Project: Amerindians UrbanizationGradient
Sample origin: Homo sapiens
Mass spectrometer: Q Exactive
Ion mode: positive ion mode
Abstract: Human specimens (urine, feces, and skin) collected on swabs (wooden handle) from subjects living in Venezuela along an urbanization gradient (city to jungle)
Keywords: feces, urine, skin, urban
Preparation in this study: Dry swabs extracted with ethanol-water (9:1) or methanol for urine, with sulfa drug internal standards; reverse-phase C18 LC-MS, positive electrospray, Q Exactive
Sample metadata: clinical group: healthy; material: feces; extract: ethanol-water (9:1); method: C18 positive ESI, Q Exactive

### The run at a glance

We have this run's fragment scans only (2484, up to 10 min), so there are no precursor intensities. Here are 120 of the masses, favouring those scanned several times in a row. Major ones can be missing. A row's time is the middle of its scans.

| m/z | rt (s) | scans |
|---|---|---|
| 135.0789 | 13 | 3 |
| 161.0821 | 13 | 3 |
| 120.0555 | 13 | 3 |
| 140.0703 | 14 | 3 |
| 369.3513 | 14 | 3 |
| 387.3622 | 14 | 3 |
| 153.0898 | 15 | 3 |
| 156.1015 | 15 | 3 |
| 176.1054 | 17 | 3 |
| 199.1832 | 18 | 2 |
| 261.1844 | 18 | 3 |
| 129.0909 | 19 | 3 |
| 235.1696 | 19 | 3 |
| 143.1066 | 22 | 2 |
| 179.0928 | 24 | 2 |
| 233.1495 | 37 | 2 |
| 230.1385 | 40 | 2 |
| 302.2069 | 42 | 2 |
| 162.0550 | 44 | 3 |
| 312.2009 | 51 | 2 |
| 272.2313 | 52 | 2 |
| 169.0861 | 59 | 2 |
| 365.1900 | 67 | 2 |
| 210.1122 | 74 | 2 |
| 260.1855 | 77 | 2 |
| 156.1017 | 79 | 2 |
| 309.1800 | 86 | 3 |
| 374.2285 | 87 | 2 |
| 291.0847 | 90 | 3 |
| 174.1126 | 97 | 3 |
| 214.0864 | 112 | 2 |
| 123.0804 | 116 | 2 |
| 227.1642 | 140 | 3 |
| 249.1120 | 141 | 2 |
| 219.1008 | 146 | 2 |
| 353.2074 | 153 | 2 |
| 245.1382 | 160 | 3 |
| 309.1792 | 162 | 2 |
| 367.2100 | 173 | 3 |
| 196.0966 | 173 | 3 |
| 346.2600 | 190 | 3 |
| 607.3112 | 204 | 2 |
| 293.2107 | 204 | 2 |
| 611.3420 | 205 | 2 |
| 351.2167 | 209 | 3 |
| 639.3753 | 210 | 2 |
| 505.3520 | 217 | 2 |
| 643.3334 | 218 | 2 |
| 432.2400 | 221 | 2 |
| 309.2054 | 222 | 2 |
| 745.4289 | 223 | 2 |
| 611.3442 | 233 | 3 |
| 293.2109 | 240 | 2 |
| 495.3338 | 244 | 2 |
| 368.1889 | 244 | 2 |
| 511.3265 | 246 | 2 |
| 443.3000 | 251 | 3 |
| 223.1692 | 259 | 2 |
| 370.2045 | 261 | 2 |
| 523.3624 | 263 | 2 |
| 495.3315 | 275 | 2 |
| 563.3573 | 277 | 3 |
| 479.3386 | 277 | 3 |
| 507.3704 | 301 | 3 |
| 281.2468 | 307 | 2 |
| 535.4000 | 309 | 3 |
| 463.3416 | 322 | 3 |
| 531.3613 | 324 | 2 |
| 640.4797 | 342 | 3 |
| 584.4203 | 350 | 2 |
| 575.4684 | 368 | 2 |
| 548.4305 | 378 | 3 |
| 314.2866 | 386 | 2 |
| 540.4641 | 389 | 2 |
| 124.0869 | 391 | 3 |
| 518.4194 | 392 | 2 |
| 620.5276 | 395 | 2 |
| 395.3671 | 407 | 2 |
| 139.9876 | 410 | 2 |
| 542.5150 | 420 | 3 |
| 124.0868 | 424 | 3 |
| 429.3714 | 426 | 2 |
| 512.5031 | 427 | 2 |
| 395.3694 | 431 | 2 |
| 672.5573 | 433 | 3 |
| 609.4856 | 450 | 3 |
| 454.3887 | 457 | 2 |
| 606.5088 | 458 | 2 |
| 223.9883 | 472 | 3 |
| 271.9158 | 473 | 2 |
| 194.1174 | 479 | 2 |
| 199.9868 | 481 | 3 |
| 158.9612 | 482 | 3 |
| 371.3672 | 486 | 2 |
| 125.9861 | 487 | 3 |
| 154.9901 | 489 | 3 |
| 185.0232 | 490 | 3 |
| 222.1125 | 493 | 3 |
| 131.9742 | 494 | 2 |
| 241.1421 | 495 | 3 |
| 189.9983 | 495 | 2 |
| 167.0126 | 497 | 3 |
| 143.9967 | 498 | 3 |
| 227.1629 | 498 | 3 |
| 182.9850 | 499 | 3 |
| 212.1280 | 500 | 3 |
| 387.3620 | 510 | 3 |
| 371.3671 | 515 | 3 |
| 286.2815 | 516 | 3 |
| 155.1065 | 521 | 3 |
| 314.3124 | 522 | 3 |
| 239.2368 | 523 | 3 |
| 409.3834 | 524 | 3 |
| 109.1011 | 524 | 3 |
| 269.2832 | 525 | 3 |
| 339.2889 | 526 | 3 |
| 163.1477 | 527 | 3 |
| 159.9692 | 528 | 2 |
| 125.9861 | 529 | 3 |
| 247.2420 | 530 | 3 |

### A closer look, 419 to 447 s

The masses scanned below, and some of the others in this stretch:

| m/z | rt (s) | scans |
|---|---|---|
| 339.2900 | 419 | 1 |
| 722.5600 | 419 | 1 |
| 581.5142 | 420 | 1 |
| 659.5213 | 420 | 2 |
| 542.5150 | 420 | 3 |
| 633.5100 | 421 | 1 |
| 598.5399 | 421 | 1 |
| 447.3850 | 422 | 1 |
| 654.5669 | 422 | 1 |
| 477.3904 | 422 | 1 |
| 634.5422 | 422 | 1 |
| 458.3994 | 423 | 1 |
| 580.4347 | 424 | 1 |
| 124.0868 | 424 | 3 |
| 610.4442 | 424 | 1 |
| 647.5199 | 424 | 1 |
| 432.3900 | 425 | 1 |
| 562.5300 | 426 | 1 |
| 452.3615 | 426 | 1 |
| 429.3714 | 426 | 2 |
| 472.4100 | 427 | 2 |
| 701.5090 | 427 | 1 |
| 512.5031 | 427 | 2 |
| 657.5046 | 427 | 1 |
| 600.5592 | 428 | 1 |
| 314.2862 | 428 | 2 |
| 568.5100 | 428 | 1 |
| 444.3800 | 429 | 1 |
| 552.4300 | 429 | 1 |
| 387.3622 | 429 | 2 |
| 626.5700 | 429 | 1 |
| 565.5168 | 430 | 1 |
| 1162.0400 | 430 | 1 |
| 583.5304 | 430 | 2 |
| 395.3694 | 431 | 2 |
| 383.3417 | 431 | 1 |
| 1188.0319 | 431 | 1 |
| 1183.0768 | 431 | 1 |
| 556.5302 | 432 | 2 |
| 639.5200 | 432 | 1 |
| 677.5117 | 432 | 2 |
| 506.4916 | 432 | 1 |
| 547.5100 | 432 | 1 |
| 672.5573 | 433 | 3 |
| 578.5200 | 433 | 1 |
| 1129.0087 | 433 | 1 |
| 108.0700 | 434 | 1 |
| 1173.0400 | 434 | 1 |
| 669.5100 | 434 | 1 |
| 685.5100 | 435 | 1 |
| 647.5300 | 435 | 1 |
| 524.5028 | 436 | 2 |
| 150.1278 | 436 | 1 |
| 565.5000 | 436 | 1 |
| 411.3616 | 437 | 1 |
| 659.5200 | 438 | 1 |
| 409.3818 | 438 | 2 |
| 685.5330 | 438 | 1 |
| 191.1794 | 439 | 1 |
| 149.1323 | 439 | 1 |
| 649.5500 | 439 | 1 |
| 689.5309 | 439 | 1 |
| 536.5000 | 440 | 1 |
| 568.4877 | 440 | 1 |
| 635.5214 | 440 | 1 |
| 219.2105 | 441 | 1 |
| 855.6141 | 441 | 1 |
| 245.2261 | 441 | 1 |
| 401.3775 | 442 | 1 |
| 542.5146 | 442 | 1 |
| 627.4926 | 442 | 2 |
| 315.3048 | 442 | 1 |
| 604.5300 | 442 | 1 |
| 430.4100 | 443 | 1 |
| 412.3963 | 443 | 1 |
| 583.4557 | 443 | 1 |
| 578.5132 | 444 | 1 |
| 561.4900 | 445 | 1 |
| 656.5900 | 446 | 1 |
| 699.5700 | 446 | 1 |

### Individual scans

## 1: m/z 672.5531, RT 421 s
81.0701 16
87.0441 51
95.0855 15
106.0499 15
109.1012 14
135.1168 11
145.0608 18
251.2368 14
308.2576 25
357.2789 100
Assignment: Ion C37H74N3O7+, likely [M+NH4]+ of C37H70N2O7; structure open. Class: Carboxylic acids and derivatives. A better scan would help confirm this.
Structure candidates for C37H70N2O7 [M+NH4]+, most likely first: 22% CC(C)CCCCCCCCCCCC(=O)OC(CCCCCCCCCCCC(C)C)CC(=O)NCC(=O)NC(CO)C(=O)O; 78% none of these
Peak formulas, by exact mass: 357.2789 C24H37O2+; 308.2576 C19H34NO2+; 251.2368 C17H31O+; 145.0608 C5H9N2O3+; 109.1012 C8H13+; 106.0499 C3H8NO3+; 95.0855 C7H11+; 87.0441 C4H7O2+; 81.0701 C6H9+

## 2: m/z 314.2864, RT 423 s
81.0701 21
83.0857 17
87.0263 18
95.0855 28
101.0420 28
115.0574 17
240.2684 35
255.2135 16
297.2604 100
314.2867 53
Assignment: Losses from the precursor: NH3 to 297.2604, C3H9N to 255.2135. Ranked ion formulas (unconfirmed): C19H40NS+ 0.52. Top candidate: [M+H]+ of C19H39NS. Under C19H40NS+: assigned ions: 297.2604 C19H37S+, 255.2135 C16H31S+, 240.2684 C16H34N+, 115.0574 C6H11S+, 101.0420 C5H9S+, 95.0855 C7H11+, 87.0263 C4H7S+, 83.0857 C6H11+, 81.0701 C6H9+. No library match.

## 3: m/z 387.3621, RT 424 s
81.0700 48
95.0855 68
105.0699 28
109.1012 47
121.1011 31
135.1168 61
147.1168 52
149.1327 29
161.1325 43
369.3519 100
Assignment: Ion C27H47O+, likely [M+H]+ of C27H46O; structure open. Class: Steroids and steroid derivatives.
Structure candidates for C27H46O [M+H]+, most likely first: 15% Cholestan-3-One, CC(C)CCCC(C)C1CCC2C3CCC4CC(=O)CCC4(C)C3CCC12C; 5% CC(C)CCCC(C)C1CCC2C3CCC4CC(O)CCC45CC35CCC12C; 80% none of these
Peak formulas, by exact mass: 369.3519 C27H45+ (H2O lost); 161.1325 C12H17+; 149.1327 C11H17+; 147.1168 C11H15+; 109.1012 C8H13+; 105.0699 C8H9+; 95.0855 C7H11+; 81.0700 C6H9+

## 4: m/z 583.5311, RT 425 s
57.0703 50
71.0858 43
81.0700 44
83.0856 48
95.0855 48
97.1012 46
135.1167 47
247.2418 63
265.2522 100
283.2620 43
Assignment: Ion C36H71O5+, likely [M+H]+ of C36H70O5; structure open. Class: Fatty Acyls.
Structure candidates for C36H70O5 [M+H]+, most likely first: 16% 12-(12-hydroxyoctadecanoyloxy)octadecanoic acid, CCCCCCC(O)CCCCCCCCCCC(=O)OC(CCCCCC)CCCCCCCCCCC(=O)O; 5% 12-(7-hydroxyoctadecanoyloxy)octadecanoic acid, CCCCCCCCCCCC(O)CCCCCC(=O)OC(CCCCCC)CCCCCCCCCCC(=O)O; 3% 8-hydroxyoctadecanoyl 8-hydroxyoctadecanoate, CCCCCCCCCCC(O)CCCCCCC(=O)OC(=O)CCCCCCC(O)CCCCCCCCCC; 76% none of these
Peak formulas, by exact mass: 283.2620 C18H35O2+; 265.2522 C18H33O+; 247.2418 C18H31+; 97.1012 C7H13+; 95.0855 C7H11+; 83.0856 C6H11+; 81.0700 C6H9+; 71.0858 C5H11+; 57.0703 C4H9+

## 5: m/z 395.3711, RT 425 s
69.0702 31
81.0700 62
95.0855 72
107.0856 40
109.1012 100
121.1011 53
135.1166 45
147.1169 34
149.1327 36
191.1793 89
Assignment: By mass alone: 149.1327 C11H17+, 147.1169 C11H15+, 109.1012 C8H13+, 107.0856 C8H11+, 95.0855 C7H11+, 81.0700 C6H9+, 69.0702 C5H9+. Ranked ion formulas (unconfirmed): C26H51S+ 0.11. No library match.

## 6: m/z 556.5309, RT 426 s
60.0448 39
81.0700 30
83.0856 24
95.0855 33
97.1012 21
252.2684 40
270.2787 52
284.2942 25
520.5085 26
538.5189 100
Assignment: Ion C34H70NO4+, likely [M+H]+ of C34H69NO4; structure open. Class: Sphingolipids.
Peak formulas, by exact mass: 538.5189 C34H68NO3+ (H2O lost); 520.5085 C34H66NO2+ (2 H2O lost); 284.2942 C18H38NO+; 270.2787 C17H36NO+; 252.2684 C17H34N+; 97.1012 C7H13+; 95.0855 C7H11+; 83.0856 C6H11+; 81.0700 C6H9+; 60.0448 C2H6NO+

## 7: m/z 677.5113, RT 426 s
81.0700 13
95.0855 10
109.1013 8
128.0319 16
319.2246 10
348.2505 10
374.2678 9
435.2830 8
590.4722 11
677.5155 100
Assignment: Elutes with scan 1, and the two masses fit one molecule, C37H70N2O7, as [M+NH4]+ there and [M+Na]+ here. From this scan alone: By mass alone: 109.1013 C8H13+, 95.0855 C7H11+, 81.0700 C6H9+. No formula scored well. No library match.

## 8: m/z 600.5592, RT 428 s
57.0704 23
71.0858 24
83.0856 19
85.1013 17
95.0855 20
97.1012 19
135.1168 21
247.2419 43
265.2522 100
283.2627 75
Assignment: Comes out with scan 4, and together they fit one molecule, C36H70O5, as [M+H]+ there and [M+NH4]+ here. Without that clue: By mass alone: 97.1012 C7H13+, 95.0855 C7H11+, 85.1013 C6H13+, 83.0856 C6H11+, 71.0858 C5H11+, 57.0704 C4H9+. Ranked ion formulas (unconfirmed): C36H74NO5+ 0.36. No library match.

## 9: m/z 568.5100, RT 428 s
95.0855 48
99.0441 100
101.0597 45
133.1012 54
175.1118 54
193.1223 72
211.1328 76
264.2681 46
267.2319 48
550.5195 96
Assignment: By mass alone: 95.0855 C7H11+. No formula scored well. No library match.

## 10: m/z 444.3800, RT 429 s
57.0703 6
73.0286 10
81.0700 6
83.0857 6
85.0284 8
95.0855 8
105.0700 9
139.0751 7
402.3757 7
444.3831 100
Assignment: By mass alone: 105.0700 C8H9+, 95.0855 C7H11+, 85.0284 C4H5O2+, 83.0857 C6H11+, 81.0700 C6H9+, 73.0286 C3H5O2+, 57.0703 C4H9+. No formula scored well. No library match.

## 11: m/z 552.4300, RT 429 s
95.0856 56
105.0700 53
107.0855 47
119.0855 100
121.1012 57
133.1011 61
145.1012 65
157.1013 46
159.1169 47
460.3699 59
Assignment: By mass alone: 159.1169 C12H15+, 157.1013 C12H13+, 145.1012 C11H13+, 119.0855 C9H11+, 107.0855 C8H11+, 105.0700 C8H9+, 95.0856 C7H11+. No formula scored well. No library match.

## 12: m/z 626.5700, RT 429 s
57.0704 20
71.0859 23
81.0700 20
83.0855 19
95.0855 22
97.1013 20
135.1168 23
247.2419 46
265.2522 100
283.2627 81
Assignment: Tentative composition C38H76NO5+.
Peak formulas, by exact mass: 283.2627 C18H35O2+; 265.2522 C18H33O+; 247.2419 C18H31+; 97.1013 C7H13+; 95.0855 C7H11+; 83.0855 C6H11+; 81.0700 C6H9+; 71.0859 C5H11+; 57.0704 C4H9+

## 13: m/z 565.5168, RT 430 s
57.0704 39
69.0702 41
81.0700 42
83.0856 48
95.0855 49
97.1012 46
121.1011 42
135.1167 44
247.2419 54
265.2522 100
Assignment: Appears at about the same time as scan 4, and together they fit one molecule, C36H70O5, as [M+H]+ there and [M+H-H2O]+ here. That would make the ion C36H69O4+.
Peak formulas, by exact mass: 265.2522 C18H33O+; 247.2419 C18H31+; 97.1012 C7H13+; 95.0855 C7H11+; 83.0856 C6H11+; 81.0700 C6H9+; 69.0702 C5H9+; 57.0704 C4H9+

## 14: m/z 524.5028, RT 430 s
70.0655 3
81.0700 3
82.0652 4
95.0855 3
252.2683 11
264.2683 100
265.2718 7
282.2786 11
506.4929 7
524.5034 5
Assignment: Lipid: Cer 18:1;O2/15:0 (C33H65NO3, [M+H]+).
Peak formulas, by exact mass: 524.5034 precursor; 506.4929 C33H64NO2+ (H2O lost); 282.2786 C18H36NO+; 264.2683 C18H34N+; 252.2683 C17H34N+; 82.0652 C5H8N+

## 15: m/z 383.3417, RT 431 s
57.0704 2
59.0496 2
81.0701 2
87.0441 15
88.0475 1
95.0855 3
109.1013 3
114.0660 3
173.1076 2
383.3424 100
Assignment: Tentative composition C26H43N2+. A better scan would help confirm this.

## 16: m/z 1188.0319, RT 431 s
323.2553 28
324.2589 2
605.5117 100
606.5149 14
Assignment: Elutes with scan 4, and together they fit one molecule, C36H70O5, as [M+H]+ there and [2M+Na]+ here. That would make the ion C72H140NaO10+.

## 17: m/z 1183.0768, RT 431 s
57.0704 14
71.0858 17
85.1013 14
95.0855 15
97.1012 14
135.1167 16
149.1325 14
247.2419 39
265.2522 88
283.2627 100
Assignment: Elutes with scan 4, and the two masses fit one molecule, C36H70O5, as [M+H]+ there and [2M+NH4]+ here. The ion is then C72H144NO10+.
Peak formulas, by exact mass: 283.2627 C18H35O2+; 265.2522 C18H33O+; 247.2419 C18H31+; 149.1325 C11H17+; 97.1012 C7H13+; 95.0855 C7H11+; 85.1013 C6H13+; 71.0858 C5H11+; 57.0704 C4H9+

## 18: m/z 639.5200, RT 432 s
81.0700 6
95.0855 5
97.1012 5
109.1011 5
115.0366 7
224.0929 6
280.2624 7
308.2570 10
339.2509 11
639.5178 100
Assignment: By mass alone: 109.1011 C8H13+, 97.1012 C7H13+, 95.0855 C7H11+, 81.0700 C6H9+. No formula scored well. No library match.

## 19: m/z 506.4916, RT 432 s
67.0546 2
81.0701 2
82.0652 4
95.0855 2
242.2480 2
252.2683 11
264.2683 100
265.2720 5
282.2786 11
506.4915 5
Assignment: Comes out with scan 14, and together they fit one molecule, C33H65NO3, as [M+H]+ there and [M+H-H2O]+ here. Fragments are those of a ceramide. Mass fits Cer 18:1;O2/15:0, C33H65NO3, as [M+H-H2O]+. Double-bond positions are not determined.
Peak formulas, by exact mass: 506.4915 precursor; 282.2786 C18H36NO+; 264.2683 C18H34N+; 252.2683 C17H34N+; 82.0652 C5H8N+

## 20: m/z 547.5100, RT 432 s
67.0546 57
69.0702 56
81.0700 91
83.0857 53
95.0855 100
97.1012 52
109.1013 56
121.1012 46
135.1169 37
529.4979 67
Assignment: Appears at about the same time as scan 4, and the two masses fit one molecule, C36H70O5, as [M+H]+ there and [M+H-2H2O]+ here. That would make the ion C36H67O3+.
Peak formulas, by exact mass: 529.4979 C36H65O2+ (H2O lost); 109.1013 C8H13+; 97.1012 C7H13+; 95.0855 C7H11+; 83.0857 C6H11+; 81.0700 C6H9+; 69.0702 C5H9+; 67.0546 C5H7+

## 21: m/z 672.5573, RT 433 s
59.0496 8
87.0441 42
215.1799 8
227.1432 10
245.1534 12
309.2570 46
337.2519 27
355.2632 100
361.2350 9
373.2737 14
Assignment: Tentative: *OC1CCC2(C)C(CCC3C2CC(=O)C2(C)C(C(C)CCC(=O)O)CCC32)C1 with * = one 18:1 acyl chain (C42H70O5, [M+NH4]+).
Peak formulas, by exact mass: 373.2737 C24H37O3+; 355.2632 C24H35O2+; 337.2519 C24H33O+; 309.2570 C23H33+; 245.1534 C16H21O2+; 227.1432 C16H19O+; 215.1799 C16H23+

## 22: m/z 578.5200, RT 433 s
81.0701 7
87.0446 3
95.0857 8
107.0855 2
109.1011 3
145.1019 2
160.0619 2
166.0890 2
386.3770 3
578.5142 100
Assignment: By mass alone: 145.1019 C11H13+, 109.1011 C8H13+, 107.0855 C8H11+, 95.0857 C7H11+, 87.0446 C4H7O2+, 81.0701 C6H9+. No formula scored well. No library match.

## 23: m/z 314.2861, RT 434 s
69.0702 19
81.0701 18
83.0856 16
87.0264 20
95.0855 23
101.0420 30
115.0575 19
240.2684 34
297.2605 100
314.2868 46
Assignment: Losses from the precursor: NH3 to 297.2605. By mass alone: 95.0855 C7H11+, 83.0856 C6H11+, 81.0701 C6H9+, 69.0702 C5H9+. Ranked ion formulas (unconfirmed): C19H40NS+ 0.20. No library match.

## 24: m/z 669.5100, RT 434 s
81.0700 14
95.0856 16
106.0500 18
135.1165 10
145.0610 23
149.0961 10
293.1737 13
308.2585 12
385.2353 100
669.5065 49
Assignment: By mass alone: 106.0500 C3H8NO3+, 95.0856 C7H11+, 81.0700 C6H9+. No formula scored well. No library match.

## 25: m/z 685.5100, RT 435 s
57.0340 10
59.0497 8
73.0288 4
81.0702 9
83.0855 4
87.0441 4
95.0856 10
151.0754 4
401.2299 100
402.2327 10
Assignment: By mass alone: 95.0856 C7H11+, 81.0702 C6H9+, 59.0497 C3H7O+, 57.0340 C3H5O+. Ranked ion formulas (unconfirmed): C36H69N4O8+ 0.09. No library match.

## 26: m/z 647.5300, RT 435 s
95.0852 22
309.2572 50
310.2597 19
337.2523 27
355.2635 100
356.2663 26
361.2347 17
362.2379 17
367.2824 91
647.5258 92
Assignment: By mass alone: 95.0852 C7H11+. No formula scored well. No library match.

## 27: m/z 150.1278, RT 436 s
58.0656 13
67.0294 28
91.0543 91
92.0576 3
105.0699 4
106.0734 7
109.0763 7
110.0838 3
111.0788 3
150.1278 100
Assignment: Composition C10H16N+; not identified further. Class: Benzene and substituted derivatives.
Peak formulas, by exact mass: 150.1278 precursor; 105.0699 C8H9+ (C2H7N lost); 91.0543 C7H7+ (C3H9N lost); 58.0656 C3H8N+ (C7H8 lost)

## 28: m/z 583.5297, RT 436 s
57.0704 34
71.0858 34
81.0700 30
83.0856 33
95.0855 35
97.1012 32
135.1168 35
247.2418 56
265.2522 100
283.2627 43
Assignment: Ion C36H71O5+, likely [M+H]+ of C36H70O5; structure open. Class: Fatty Acyls.
Structure candidates for C36H70O5 [M+H]+, most likely first: 16% 12-(12-hydroxyoctadecanoyloxy)octadecanoic acid, CCCCCCC(O)CCCCCCCCCCC(=O)OC(CCCCCC)CCCCCCCCCCC(=O)O; 5% 12-(7-hydroxyoctadecanoyloxy)octadecanoic acid, CCCCCCCCCCCC(O)CCCCCC(=O)OC(CCCCCC)CCCCCCCCCCC(=O)O; 3% 8-hydroxyoctadecanoyl 8-hydroxyoctadecanoate, CCCCCCCCCCC(O)CCCCCCC(=O)OC(=O)CCCCCCC(O)CCCCCCCCCC; 76% none of these
Peak formulas, by exact mass: 283.2627 C18H35O2+; 265.2522 C18H33O+; 247.2418 C18H31+; 97.1012 C7H13+; 95.0855 C7H11+; 83.0856 C6H11+; 81.0700 C6H9+; 71.0858 C5H11+; 57.0704 C4H9+

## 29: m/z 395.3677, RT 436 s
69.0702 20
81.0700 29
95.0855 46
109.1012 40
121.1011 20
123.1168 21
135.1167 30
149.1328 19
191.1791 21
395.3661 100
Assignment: Composition C29H47+; not identified further. Class: Steroids and steroid derivatives.
Peak formulas, by exact mass: 395.3661 precursor; 191.1791 C14H23+; 149.1328 C11H17+; 123.1168 C9H15+; 109.1012 C8H13+; 95.0855 C7H11+; 81.0700 C6H9+; 69.0702 C5H9+

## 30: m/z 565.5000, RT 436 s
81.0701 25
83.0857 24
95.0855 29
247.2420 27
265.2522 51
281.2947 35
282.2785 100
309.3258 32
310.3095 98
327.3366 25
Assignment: By mass alone: 95.0855 C7H11+, 83.0857 C6H11+, 81.0701 C6H9+. No formula scored well. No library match.

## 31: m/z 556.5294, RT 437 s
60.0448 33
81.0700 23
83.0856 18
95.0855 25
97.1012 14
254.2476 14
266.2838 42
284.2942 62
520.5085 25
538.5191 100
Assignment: Ion C34H70NO4+, likely [M+H]+ of C34H69NO4; structure open. Class: Sphingolipids.
Peak formulas, by exact mass: 538.5191 C34H68NO3+ (H2O lost); 520.5085 C34H66NO2+ (2 H2O lost); 284.2942 C18H38NO+; 266.2838 C18H36N+; 254.2476 C16H32NO+; 97.1012 C7H13+; 95.0855 C7H11+; 83.0856 C6H11+; 81.0700 C6H9+; 60.0448 C2H6NO+

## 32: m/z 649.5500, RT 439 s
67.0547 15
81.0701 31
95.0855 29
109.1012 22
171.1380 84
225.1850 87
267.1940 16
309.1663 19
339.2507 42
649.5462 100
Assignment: By mass alone: 109.1012 C8H13+, 95.0855 C7H11+, 81.0701 C6H9+, 67.0547 C5H7+. Ranked ion formulas (unconfirmed): C39H73N2O5+ 0.17; C37H78O6P+ 0.09. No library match.

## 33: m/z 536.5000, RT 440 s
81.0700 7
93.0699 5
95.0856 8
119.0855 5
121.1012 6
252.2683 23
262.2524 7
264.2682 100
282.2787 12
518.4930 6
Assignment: [M+H]+ of Cer 18:1;O2/16:1, C34H65NO3 (rule-based lipid annotation). Double-bond positions are not determined.
Peak formulas, by exact mass: 518.4930 C34H64NO2+ (H2O lost); 282.2787 C18H36NO+; 264.2682 C18H34N+; 262.2524 C18H32N+; 252.2683 C17H34N+; 119.0855 C9H11+; 95.0856 C7H11+; 93.0699 C7H9+; 81.0700 C6H9+

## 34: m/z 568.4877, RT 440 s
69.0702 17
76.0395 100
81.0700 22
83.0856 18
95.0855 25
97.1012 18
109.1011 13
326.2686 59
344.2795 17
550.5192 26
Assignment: Ion C34H66NO5+, likely [M+H]+ of C34H65NO5; structure open. Class: Carboxylic acids and derivatives.
Structure candidates for C34H65NO5 [M+H]+, most likely first: 48% CC(C)CCCCCCCCCCCC(=O)OC(CCCCCCCCCCCC(C)C)CC(=O)NCC(=O)O; 52% none of these
Peak formulas, by exact mass: 344.2795 C19H38NO4+; 326.2686 C19H36NO3+; 109.1011 C8H13+; 97.1012 C7H13+; 95.0855 C7H11+; 83.0856 C6H11+; 81.0700 C6H9+; 76.0395 C2H6NO2+; 69.0702 C5H9+

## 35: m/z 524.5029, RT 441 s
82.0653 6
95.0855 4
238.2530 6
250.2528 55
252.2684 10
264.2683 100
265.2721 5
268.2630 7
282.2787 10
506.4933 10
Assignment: Level 3: Cer 33:1;O2 | C33H65NO3 | [M+H]+. Only the total of carbons and double bonds is known.
Peak formulas, by exact mass: 506.4933 C33H64NO2+ (H2O lost); 282.2787 C18H36NO+; 268.2630 C17H34NO+; 264.2683 C18H34N+; 252.2684 C17H34N+; 250.2528 C17H32N+; 238.2530 C16H32N+; 95.0855 C7H11+; 82.0653 C5H8N+

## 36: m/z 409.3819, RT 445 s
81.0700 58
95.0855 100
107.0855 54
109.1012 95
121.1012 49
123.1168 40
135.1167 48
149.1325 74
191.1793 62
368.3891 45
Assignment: Composition C30H49+; not identified further.
Peak formulas, by exact mass: 191.1793 C14H23+; 149.1325 C11H17+; 123.1168 C9H15+; 109.1012 C8H13+; 107.0855 C8H11+; 95.0855 C7H11+; 81.0700 C6H9+

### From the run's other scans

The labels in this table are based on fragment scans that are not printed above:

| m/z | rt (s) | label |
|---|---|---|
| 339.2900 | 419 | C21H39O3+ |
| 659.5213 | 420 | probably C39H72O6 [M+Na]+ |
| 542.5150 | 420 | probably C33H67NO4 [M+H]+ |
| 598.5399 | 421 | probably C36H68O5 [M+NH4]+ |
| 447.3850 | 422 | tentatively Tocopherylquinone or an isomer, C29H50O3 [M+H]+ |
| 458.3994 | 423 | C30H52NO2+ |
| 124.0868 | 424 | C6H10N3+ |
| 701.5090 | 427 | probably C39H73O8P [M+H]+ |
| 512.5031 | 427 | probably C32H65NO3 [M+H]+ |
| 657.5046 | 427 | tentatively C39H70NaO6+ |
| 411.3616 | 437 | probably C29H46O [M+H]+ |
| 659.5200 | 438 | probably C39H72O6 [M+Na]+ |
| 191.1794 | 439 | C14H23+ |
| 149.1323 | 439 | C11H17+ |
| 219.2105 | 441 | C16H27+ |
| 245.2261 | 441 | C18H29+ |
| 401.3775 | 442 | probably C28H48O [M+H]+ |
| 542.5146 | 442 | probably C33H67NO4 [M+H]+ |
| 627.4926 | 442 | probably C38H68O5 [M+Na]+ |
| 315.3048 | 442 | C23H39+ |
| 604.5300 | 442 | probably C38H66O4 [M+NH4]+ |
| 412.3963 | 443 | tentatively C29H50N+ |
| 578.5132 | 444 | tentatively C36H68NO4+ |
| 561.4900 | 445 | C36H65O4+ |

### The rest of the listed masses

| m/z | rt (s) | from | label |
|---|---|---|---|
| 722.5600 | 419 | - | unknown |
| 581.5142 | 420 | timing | probably [M+H]+ of the molecule that gives 598.5399 (C36H68O5) |
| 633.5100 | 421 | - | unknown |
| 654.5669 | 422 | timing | probably [M+NH4]+ of the molecule that gives 659.5213 (C39H72O6) |
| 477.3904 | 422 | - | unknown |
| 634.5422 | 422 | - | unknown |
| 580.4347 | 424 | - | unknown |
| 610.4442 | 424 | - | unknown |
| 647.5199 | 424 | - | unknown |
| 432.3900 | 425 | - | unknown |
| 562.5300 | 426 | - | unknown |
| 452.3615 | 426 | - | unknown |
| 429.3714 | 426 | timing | probably [M+H-H2O]+ of the molecule that gives 447.3850 (tentatively Tocopherylquinone or an isomer) |
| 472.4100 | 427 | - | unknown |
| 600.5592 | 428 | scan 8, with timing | probably [M+NH4]+ of the molecule that gives 583.5304 (C36H70O5) |
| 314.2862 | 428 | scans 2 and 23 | unknown |
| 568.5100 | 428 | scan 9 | unknown |
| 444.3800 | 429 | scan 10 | unknown |
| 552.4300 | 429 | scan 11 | unknown |
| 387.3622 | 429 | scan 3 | probably C27H46O [M+H]+ |
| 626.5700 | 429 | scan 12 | tentatively C38H76NO5+ |
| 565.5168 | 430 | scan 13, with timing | probably [M+H-H2O]+ of the molecule that gives 583.5304 (C36H70O5) |
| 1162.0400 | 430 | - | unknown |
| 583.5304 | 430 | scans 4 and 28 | probably C36H70O5 [M+H]+ |
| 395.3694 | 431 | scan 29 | C29H47+ |
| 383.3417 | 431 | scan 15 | tentatively C26H43N2+ |
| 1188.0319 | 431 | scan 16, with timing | probably [2M+Na]+ of the molecule that gives 583.5304 (C36H70O5) |
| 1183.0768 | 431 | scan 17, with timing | probably [2M+NH4]+ of the molecule that gives 583.5304 (C36H70O5) |
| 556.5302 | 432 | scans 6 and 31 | probably C34H69NO4 [M+H]+ |
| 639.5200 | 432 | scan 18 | unknown |
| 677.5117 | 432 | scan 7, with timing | probably [M+Na]+ of the molecule that gives 672.5573 (C37H70N2O7) |
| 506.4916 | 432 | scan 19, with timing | probably [M+H-H2O]+ of the molecule that gives 524.5028 (Cer 18:1;O2/15:0) |
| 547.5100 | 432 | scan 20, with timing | probably [M+H-2H2O]+ of the molecule that gives 583.5304 (C36H70O5) |
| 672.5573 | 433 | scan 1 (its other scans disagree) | probably C37H70N2O7 [M+NH4]+ |
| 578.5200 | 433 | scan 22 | unknown |
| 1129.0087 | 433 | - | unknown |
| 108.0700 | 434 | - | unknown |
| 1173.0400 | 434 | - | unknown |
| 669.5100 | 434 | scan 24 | unknown |
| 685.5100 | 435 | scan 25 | unknown |
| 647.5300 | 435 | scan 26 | unknown |
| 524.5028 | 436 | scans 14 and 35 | Cer 18:1;O2/15:0, C33H65NO3 [M+H]+ |
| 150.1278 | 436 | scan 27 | C10H16N+ |
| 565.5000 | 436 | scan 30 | unknown |
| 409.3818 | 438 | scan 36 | C30H49+ |
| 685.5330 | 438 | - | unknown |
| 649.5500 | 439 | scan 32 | unknown |
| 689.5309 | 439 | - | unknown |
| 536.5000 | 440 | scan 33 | Cer 18:1;O2/16:1, C34H65NO3 [M+H]+ |
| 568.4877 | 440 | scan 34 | probably C34H65NO5 [M+H]+ |
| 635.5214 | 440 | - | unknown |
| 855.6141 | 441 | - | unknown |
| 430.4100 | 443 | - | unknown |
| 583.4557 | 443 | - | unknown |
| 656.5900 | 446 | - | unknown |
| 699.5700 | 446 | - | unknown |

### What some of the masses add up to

- At 420 s, 2 masses probably come from one molecule, C39H72O6: 659.5213 [M+Na]+ and 654.5669 [M+NH4]+.
- At 421 s, 2 masses probably come from one molecule, C36H68O5: 598.5399 [M+NH4]+ and 581.5142 [M+H]+.
- At 422 s, 2 masses probably come from one molecule, tentatively Tocopherylquinone or an isomer (C29H50O3): 447.3850 [M+H]+ and 429.3714 [M+H-H2O]+.
- At 430 s, 6 masses probably come from one molecule, C36H70O5: 583.5304 [M+H]+, 600.5592 [M+NH4]+, 565.5168 [M+H-H2O]+, 547.5100 [M+H-2H2O]+, 1188.0319 [2M+Na]+ and 1183.0768 [2M+NH4]+.
- At 433 s, 2 masses probably come from one molecule, C37H70N2O7: 672.5573 [M+NH4]+ and 677.5117 [M+Na]+.
- At 436 s, 2 masses probably come from one molecule, Cer 18:1;O2/15:0 (C33H65NO3): 524.5028 [M+H]+ and 506.4916 [M+H-H2O]+.